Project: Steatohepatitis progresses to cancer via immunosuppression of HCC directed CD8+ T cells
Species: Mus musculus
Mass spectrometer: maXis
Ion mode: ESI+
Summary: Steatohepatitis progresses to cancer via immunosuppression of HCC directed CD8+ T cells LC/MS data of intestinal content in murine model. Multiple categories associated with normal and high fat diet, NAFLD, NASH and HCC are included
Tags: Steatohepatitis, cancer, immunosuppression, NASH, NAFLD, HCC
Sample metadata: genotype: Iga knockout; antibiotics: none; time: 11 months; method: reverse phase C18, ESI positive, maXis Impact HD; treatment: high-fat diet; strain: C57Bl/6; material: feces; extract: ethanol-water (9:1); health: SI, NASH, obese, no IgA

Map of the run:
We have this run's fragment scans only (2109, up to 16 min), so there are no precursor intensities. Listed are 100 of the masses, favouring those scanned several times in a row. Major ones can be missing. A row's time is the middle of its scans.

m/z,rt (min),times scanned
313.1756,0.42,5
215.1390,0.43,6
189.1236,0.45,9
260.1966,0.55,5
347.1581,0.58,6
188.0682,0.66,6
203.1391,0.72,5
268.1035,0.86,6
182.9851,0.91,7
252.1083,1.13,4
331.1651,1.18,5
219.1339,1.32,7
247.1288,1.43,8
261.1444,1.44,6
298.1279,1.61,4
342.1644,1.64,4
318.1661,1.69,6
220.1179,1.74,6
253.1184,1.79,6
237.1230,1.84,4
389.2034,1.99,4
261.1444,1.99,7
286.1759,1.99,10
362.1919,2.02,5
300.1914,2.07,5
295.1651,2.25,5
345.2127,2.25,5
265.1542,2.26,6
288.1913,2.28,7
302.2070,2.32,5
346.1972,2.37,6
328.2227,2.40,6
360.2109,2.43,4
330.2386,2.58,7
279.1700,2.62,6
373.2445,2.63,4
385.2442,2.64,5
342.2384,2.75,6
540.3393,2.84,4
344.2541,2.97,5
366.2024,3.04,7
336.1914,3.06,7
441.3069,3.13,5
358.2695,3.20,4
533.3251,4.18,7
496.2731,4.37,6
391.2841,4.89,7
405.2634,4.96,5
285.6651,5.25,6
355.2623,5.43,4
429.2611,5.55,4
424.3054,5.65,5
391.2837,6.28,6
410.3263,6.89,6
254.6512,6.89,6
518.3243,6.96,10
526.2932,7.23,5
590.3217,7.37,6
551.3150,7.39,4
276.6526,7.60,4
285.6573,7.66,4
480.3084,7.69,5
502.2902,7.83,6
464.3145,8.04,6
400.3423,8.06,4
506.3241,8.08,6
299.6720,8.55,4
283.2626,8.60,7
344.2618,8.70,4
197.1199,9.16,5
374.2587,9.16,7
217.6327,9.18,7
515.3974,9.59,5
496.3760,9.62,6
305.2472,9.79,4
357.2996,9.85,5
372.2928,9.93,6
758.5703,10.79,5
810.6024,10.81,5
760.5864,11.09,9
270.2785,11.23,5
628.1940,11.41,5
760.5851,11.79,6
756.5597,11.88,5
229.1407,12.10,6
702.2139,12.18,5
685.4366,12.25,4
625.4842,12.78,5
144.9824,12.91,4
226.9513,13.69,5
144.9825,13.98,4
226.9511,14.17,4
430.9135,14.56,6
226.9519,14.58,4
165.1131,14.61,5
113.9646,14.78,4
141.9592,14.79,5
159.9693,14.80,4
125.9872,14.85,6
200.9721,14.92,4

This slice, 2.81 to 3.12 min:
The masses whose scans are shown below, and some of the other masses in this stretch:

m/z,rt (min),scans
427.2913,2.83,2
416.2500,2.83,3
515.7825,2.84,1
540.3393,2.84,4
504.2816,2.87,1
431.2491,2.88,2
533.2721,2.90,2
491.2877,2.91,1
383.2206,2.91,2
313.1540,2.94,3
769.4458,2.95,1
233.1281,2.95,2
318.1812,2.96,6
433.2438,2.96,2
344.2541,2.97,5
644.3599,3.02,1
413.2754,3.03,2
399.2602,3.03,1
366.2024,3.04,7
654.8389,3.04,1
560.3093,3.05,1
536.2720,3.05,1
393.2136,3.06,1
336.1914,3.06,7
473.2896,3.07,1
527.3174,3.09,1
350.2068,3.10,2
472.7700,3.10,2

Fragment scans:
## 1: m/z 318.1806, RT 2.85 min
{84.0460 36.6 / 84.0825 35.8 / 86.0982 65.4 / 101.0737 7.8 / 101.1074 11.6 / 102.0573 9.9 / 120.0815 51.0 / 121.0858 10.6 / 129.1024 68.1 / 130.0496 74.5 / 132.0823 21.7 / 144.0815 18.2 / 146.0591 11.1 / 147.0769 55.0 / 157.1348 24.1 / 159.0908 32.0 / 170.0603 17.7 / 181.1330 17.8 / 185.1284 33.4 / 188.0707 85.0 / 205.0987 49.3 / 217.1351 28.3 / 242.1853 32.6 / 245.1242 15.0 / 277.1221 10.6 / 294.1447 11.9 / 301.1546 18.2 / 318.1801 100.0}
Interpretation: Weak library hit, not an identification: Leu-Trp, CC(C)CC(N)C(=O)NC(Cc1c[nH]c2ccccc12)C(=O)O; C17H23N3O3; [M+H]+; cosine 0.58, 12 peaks. Ranked ion formulas (unconfirmed): C17H24N3O3+, score 0.90. If right, neutral C17H23N3O3, [M+H]+. If C17H24N3O3+: assigned product ions: 301.1546 C17H21N2O3+, 217.1351 C13H17N2O+, 205.0987 C11H13N2O2+, 188.0707 C11H10NO2+, 185.1284 C9H17N2O2+, 170.0603 C11H8NO+, 157.1348 C8H17N2O+, 147.0769 C5H11N2O3+, 144.0815 C10H10N+, 130.0496 C5H8NO3+, 129.1024 C6H13N2O+, 120.0815 C8H10N+, 101.1074 C5H13N2+. Mass differences fit NH3 to 301.1546.

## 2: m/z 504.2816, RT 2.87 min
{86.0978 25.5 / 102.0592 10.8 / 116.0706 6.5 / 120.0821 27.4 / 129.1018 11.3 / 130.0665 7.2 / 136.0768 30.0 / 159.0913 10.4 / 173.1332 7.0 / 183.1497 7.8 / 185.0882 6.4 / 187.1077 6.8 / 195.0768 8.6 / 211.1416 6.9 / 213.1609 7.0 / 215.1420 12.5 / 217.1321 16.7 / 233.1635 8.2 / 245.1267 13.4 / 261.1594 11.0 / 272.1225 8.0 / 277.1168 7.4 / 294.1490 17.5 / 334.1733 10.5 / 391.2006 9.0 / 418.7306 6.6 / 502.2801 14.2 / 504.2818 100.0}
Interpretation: Ion formula probably C25H38N5O6+. Confidence 0.57.
Peaks: 504.2818 precursor; 334.1733 C12H24N5O6+; 277.1168 C9H17N4O6+; 215.1420 C13H17N3+•; 213.1609 C11H21N2O2+; 211.1416 C6H19N4O4+; 195.0768 C9H11N2O3+; 187.1077 C8H15N2O3+; 183.1497 C10H19N2O+; 173.1332 C13H17+; 159.0913 C10H11N2+; 136.0768 C8H10NO+; 130.0665 C9H8N+; 120.0821 C8H10N+; 116.0706 C5H10NO2+

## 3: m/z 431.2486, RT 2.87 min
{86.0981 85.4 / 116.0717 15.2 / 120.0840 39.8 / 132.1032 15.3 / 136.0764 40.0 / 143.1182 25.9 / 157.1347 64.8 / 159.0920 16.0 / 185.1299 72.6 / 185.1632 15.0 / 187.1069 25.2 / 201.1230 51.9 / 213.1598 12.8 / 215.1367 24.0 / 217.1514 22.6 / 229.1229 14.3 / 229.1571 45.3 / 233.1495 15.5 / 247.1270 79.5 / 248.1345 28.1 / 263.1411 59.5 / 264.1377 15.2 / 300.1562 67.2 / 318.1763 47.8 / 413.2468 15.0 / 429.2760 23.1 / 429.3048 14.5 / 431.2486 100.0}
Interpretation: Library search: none. Formula: undetermined. Fragments with one fitting formula: 159.0920 C10H11N2+, 157.1347 C8H17N2O+, 136.0764 C8H10NO+, 132.1032 C6H14NO2+, 116.0717 C5H10NO2+. Often a marker: 159.0920 (tryptophan immonium), 136.0764 (tyrosine immonium); isomers are possible.

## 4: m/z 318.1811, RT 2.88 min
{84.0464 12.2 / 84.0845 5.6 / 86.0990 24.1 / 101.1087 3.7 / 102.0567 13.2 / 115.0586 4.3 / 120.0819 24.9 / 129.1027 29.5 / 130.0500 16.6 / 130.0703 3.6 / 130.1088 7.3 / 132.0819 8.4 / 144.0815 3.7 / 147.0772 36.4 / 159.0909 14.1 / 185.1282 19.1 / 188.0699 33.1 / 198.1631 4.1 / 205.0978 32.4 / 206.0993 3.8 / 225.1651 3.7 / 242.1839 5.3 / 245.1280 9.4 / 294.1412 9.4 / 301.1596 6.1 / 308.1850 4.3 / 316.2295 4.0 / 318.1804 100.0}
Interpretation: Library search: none. Formula: undetermined. Fragments with one fitting formula: 147.0772 C5H11N2O3+, 144.0815 C10H10N+, 132.0819 C9H10N+, 130.0500 C5H8NO3+, 129.1027 C6H13N2O+, 120.0819 C8H10N+. Often a marker: 120.0819 (phenylalanine immonium); isomers are possible.

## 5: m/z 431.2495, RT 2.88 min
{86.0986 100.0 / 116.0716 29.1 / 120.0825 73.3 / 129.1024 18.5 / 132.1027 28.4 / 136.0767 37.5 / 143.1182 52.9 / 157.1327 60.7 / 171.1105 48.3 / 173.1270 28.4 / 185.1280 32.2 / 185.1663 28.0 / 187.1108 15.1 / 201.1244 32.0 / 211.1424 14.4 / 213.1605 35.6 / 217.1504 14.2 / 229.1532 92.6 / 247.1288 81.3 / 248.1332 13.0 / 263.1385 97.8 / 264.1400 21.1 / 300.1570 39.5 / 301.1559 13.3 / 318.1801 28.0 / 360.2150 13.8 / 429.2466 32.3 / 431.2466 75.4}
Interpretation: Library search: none. Formula: undetermined. Fragments with one fitting formula: 136.0767 C8H10NO+, 132.1027 C6H14NO2+, 116.0716 C5H10NO2+. Often a marker: 136.0767 (tyrosine immonium); isomers are possible.

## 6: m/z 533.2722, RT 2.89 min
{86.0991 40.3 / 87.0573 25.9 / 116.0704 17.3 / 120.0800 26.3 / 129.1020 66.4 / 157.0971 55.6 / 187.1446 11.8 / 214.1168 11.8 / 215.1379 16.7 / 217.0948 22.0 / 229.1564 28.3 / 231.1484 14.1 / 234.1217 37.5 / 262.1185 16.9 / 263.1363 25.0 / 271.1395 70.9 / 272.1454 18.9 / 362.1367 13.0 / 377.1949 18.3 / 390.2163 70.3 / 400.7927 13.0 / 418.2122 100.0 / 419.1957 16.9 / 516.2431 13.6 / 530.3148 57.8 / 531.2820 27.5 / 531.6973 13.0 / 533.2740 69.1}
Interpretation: Tentatively CC(C)C(NC(=O)CN)C(=O)NC(CC(N)=O)C(=O)NC(Cc1ccccc1)C(=O)N1CCCC1C(=O)O or a related isomer (C25H36N6O7, [M+H]+). Confidence 0.51.
Peaks: 533.2740 precursor; 390.2163 C19H28N5O4+; 377.1949 C17H25N6O4+; 362.1367 C17H20N3O6+; 263.1363 C9H19N4O5+; 229.1564 C11H21N2O3+; 217.0948 C7H13N4O4+; 187.1446 C9H19N2O2+; 157.0971 C7H13N2O2+; 129.1020 C6H13N2O+; 116.0704 C5H10NO2+
Possible structures for C25H36N6O7 [M+H]+ (probability): 0.36 CC(C)C(NC(=O)CN)C(=O)NC(CC(N)=O)C(=O)NC(Cc1ccccc1)C(=O)N1CCCC1C(=O)O; 0.05 CCC(N)C(=O)NC(C)C(=O)NC(CC(N)=O)C(=O)NC(Cc1ccccc1)C(=O)N1CCCC1C(=O)O (in silico); 0.59 not listed

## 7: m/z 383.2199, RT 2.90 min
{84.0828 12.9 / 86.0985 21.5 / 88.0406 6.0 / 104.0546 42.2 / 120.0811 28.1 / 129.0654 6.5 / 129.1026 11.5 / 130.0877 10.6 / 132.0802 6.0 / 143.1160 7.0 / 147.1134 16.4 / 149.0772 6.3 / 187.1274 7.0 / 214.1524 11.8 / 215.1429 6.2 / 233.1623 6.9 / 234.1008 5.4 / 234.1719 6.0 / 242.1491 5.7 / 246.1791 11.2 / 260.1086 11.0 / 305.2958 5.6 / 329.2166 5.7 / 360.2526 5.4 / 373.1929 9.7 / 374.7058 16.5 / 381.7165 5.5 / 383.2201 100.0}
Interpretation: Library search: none. Formula: undetermined. Fragments with one fitting formula: 147.1134 C6H15N2O2+, 120.0811 C8H10N+. Often a marker: 120.0811 (phenylalanine immonium); isomers are possible.

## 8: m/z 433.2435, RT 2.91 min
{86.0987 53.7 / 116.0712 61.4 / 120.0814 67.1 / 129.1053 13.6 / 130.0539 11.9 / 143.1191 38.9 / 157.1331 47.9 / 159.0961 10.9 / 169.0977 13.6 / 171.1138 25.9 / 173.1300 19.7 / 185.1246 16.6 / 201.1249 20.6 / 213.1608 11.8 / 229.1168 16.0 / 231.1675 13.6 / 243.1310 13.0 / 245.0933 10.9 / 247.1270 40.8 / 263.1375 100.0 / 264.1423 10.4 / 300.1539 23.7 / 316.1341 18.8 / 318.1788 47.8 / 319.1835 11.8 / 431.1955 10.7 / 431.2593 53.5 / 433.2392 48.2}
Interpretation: Ion formula probably C22H33N4O5+.

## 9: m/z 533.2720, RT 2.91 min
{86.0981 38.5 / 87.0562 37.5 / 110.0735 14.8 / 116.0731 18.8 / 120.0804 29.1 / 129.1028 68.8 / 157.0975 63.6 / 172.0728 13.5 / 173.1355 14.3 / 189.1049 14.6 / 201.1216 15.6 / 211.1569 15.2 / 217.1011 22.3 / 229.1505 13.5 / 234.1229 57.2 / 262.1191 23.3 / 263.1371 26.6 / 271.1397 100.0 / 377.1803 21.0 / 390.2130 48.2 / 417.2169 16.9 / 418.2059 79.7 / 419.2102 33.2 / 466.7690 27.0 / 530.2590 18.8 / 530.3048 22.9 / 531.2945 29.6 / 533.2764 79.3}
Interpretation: Ion formula probably C25H37N6O7+. Confidence 0.53.
Peaks: 533.2764 precursor; 390.2130 C16H30N4O7+•; 377.1803 C13H25N6O7+; 262.1191 C13H16N3O3+; 217.1011 C17H13+; 211.1569 C10H19N4O+; 172.0728 C6H10N3O3+; 157.0975 C7H13N2O2+; 129.1028 C6H13N2O+; 120.0804 C8H10N+; 87.0562 C3H7N2O+
Possible structures for C25H36N6O7 [M+H]+ (probability): 0.11 CC(C)C(NC(=O)CN)C(=O)NC(CC(N)=O)C(=O)NC(Cc1ccccc1)C(=O)N1CCCC1C(=O)O; 0.06 CCC(N)C(=O)NC(C)C(=O)NC(CC(N)=O)C(=O)NC(Cc1ccccc1)C(=O)N1CCCC1C(=O)O (in silico); 0.83 not listed

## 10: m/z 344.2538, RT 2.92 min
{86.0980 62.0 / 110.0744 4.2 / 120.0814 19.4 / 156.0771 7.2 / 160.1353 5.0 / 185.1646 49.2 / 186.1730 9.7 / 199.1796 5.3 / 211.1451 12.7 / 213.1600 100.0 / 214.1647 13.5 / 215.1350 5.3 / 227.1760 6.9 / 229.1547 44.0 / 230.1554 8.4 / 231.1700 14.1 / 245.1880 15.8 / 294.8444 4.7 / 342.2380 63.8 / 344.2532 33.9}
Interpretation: The ion is C17H34N3O4+. This scan alone may not settle the call.

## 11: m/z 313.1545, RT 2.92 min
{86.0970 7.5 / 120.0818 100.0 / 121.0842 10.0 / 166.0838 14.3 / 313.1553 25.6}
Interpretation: Tentatively Phe-Phe, NC(Cc1ccccc1)C(=O)NC(Cc1ccccc1)C(=O)O or a related isomer (C18H20N2O3, [M+H]+). This scan alone may not settle the call. Confidence 0.52.
Peaks: 313.1553 precursor; 120.0818 C8H10N+; 86.0970 C5H12N+

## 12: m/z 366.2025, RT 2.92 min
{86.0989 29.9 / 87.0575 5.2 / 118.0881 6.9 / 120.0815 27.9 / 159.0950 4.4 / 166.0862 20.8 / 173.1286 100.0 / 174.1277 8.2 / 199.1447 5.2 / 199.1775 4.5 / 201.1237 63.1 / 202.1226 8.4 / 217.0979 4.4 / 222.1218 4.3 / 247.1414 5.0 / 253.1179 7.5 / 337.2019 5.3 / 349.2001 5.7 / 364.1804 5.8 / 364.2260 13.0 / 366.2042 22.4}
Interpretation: Tentatively Ser-Leu-Phe, CC(C)CC(NC(=O)C(N)CO)C(=O)NC(Cc1ccccc1)C(=O)O or a related isomer (C18H27N3O5, [M+H]+). Confidence 0.52. Likely class: Polypeptides.
Peaks: 366.2042 precursor; 217.0979 C12H13N2O2+; 202.1226 C13H16NO+; 201.1237 C9H17N2O3+; 199.1447 C10H19N2O2+; 174.1277 C12H16N+; 173.1286 C8H17N2O2+; 166.0862 C9H12NO2+; 120.0815 C8H10N+
Possible structures for C18H27N3O5 [M+H]+ (probability): 0.25 Ser-Leu-Phe, CC(C)CC(NC(=O)C(N)CO)C(=O)NC(Cc1ccccc1)C(=O)O; 0.07 Ser-Ile-Phe, CCC(C)C(NC(=O)C(N)CO)C(=O)NC(Cc1ccccc1)C(=O)O; 0.68 not listed

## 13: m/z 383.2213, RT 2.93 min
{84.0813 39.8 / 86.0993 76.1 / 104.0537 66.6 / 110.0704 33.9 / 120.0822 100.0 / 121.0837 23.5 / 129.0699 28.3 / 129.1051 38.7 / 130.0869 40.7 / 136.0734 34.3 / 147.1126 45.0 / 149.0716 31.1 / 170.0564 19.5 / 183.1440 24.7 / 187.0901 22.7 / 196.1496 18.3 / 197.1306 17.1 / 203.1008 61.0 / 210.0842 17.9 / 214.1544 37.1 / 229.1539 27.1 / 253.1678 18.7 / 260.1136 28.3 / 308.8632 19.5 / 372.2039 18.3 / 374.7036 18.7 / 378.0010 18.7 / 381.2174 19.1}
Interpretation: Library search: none. Formula: undetermined. Fragments with one fitting formula: 170.0564 C6H8N3O3+, 147.1126 C6H15N2O2+, 130.0869 C6H12NO2+, 129.0699 C10H9+, 84.0813 C5H10N+. Often a marker: 84.0813 (lysine or pipecolate immonium); isomers are possible.

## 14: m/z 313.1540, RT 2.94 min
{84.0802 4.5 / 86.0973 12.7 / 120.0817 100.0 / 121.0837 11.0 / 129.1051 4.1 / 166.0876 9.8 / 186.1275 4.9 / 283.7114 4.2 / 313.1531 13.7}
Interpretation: Tentatively Phe-Phe, NC(Cc1ccccc1)C(=O)NC(Cc1ccccc1)C(=O)O or a related isomer (C18H20N2O3, [M+H]+). This scan alone may not settle the call. Confidence 0.52.
Peaks: 313.1531 precursor; 186.1275 C13H16N+; 166.0876 C9H12NO2+; 120.0817 C8H10N+; 86.0973 C5H12N+; 84.0802 C5H10N+

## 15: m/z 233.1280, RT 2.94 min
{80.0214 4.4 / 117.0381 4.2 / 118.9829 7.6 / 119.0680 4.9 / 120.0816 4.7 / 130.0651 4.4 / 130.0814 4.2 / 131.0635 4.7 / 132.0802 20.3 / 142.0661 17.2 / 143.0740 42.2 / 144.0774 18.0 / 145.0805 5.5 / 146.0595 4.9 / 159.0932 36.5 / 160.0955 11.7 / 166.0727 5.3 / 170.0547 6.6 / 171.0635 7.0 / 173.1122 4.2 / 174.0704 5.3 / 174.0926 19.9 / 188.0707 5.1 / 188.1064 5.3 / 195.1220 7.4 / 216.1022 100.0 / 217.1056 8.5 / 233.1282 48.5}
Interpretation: Tentatively Tryptophan ethyl ester, CCOC(=O)C(N)Cc1c[nH]c2ccccc12 (C13H16N2O2, [M+H]+). Confidence 0.61. Likely class: Carboxylic acids and derivatives. This scan alone may not settle the call.
Peaks: 233.1282 precursor; 216.1022 C13H14NO2+ (NH3 lost); 188.0707 C11H10NO2+ (C2H7N lost); 174.0926 C11H12NO+ (C2H5NO lost); 159.0932 C10H11N2+ (C3H6O2 lost); 143.0740 C10H9N+•; 142.0661 C10H8N+ (C3H9NO2 lost); 130.0651 C9H8N+; 120.0816 C8H10N+
Possible structures for C13H16N2O2 [M+H]+ (probability): 0.61 Tryptophan ethyl ester, CCOC(=O)C(N)Cc1c[nH]c2ccccc12; 0.39 not listed

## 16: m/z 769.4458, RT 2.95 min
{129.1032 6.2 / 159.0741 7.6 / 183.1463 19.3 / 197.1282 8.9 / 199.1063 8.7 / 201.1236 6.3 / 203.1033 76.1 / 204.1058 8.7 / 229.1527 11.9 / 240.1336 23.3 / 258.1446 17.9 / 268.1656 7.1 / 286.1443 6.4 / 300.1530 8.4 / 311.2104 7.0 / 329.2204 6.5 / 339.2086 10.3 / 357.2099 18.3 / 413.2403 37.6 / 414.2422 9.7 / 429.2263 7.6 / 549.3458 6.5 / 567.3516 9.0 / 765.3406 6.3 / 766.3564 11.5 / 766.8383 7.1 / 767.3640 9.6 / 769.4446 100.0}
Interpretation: Ion formula probably C35H61N8O11+. Confidence 0.69.
Peaks: 769.4446 precursor; 339.2086 C21H27N2O2+; 300.1530 C8H22N5O7+; 286.1443 C17H20NO3+; 268.1656 C13H22N3O3+; 203.1033 C8H15N2O4+; 201.1236 C9H17N2O3+; 197.1282 C8H15N5O+•; 129.1032 C6H13N2O+

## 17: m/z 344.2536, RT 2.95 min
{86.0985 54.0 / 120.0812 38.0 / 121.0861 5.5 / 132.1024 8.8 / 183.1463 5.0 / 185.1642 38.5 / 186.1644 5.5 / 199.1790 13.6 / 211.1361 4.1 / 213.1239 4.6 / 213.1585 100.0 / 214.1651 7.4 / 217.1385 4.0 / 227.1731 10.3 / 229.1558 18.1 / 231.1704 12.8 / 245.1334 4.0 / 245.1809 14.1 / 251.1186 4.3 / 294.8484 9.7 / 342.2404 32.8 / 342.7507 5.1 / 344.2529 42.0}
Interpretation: The ion is C17H34N3O4+. This scan alone may not settle the call.

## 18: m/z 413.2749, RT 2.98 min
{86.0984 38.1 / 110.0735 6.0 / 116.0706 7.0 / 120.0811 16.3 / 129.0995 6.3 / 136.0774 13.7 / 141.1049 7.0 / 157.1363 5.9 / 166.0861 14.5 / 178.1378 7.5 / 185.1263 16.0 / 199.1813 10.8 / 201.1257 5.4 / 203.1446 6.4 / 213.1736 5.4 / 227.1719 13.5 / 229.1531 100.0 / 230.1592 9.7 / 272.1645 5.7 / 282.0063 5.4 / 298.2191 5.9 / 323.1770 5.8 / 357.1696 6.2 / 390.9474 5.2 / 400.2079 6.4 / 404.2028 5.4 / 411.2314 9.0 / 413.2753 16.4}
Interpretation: Likely formula C20H36N4O5 ([M+H]+, ion C20H37N4O5+).

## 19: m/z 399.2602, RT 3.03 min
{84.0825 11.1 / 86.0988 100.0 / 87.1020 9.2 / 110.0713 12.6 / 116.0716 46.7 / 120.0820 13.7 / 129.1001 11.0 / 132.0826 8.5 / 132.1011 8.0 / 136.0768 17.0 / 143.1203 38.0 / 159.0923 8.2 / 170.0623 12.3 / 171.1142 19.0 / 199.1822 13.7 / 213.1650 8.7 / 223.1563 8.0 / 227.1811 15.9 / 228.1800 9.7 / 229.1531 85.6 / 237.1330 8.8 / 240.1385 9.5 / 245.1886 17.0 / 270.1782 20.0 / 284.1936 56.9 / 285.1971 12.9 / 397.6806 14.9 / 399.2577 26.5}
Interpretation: The ion is C19H35N4O5+. This scan alone may not settle the call.

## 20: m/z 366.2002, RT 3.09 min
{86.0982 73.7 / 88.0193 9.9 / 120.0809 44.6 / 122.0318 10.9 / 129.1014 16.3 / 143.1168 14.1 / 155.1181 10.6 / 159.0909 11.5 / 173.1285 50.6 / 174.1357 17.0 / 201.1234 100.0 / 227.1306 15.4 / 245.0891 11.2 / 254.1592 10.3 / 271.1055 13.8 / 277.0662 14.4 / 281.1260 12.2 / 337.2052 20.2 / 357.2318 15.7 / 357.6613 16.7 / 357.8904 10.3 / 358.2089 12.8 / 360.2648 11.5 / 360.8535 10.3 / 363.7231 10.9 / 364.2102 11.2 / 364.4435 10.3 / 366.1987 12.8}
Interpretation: Ion formula probably C18H28N3O5+. This scan alone may not settle the call.

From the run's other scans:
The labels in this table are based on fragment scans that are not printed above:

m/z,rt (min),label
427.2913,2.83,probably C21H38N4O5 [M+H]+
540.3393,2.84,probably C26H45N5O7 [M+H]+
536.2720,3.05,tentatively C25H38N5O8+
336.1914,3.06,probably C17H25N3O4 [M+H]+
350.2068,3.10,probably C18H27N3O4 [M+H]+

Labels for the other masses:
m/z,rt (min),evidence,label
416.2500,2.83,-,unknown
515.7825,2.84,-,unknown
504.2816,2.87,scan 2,tentatively C25H38N5O6+
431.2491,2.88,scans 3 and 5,unknown
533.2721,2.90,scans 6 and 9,"tentatively CC(C)C(NC(=O)CN)C(=O)NC(CC(N)=O)C(=O)NC(Cc1ccccc1)C(=O)N1CCCC1C(=O)O or an isomer, C25H36N6O7 [M+H]+"
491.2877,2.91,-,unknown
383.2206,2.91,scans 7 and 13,unknown
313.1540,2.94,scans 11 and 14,"tentatively Phe-Phe or an isomer, C18H20N2O3 [M+H]+"
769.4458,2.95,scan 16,tentatively C35H61N8O11+
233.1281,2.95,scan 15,"tentatively Tryptophan ethyl ester, C13H16N2O2 [M+H]+"
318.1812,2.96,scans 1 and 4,unknown
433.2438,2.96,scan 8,tentatively C22H33N4O5+
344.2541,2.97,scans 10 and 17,probably C17H34N3O4+
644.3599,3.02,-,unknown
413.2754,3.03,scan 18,probably C20H36N4O5 [M+H]+
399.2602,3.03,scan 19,probably C19H35N4O5+
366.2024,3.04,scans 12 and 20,"tentatively Ser-Leu-Phe or an isomer, C18H27N3O5 [M+H]+"
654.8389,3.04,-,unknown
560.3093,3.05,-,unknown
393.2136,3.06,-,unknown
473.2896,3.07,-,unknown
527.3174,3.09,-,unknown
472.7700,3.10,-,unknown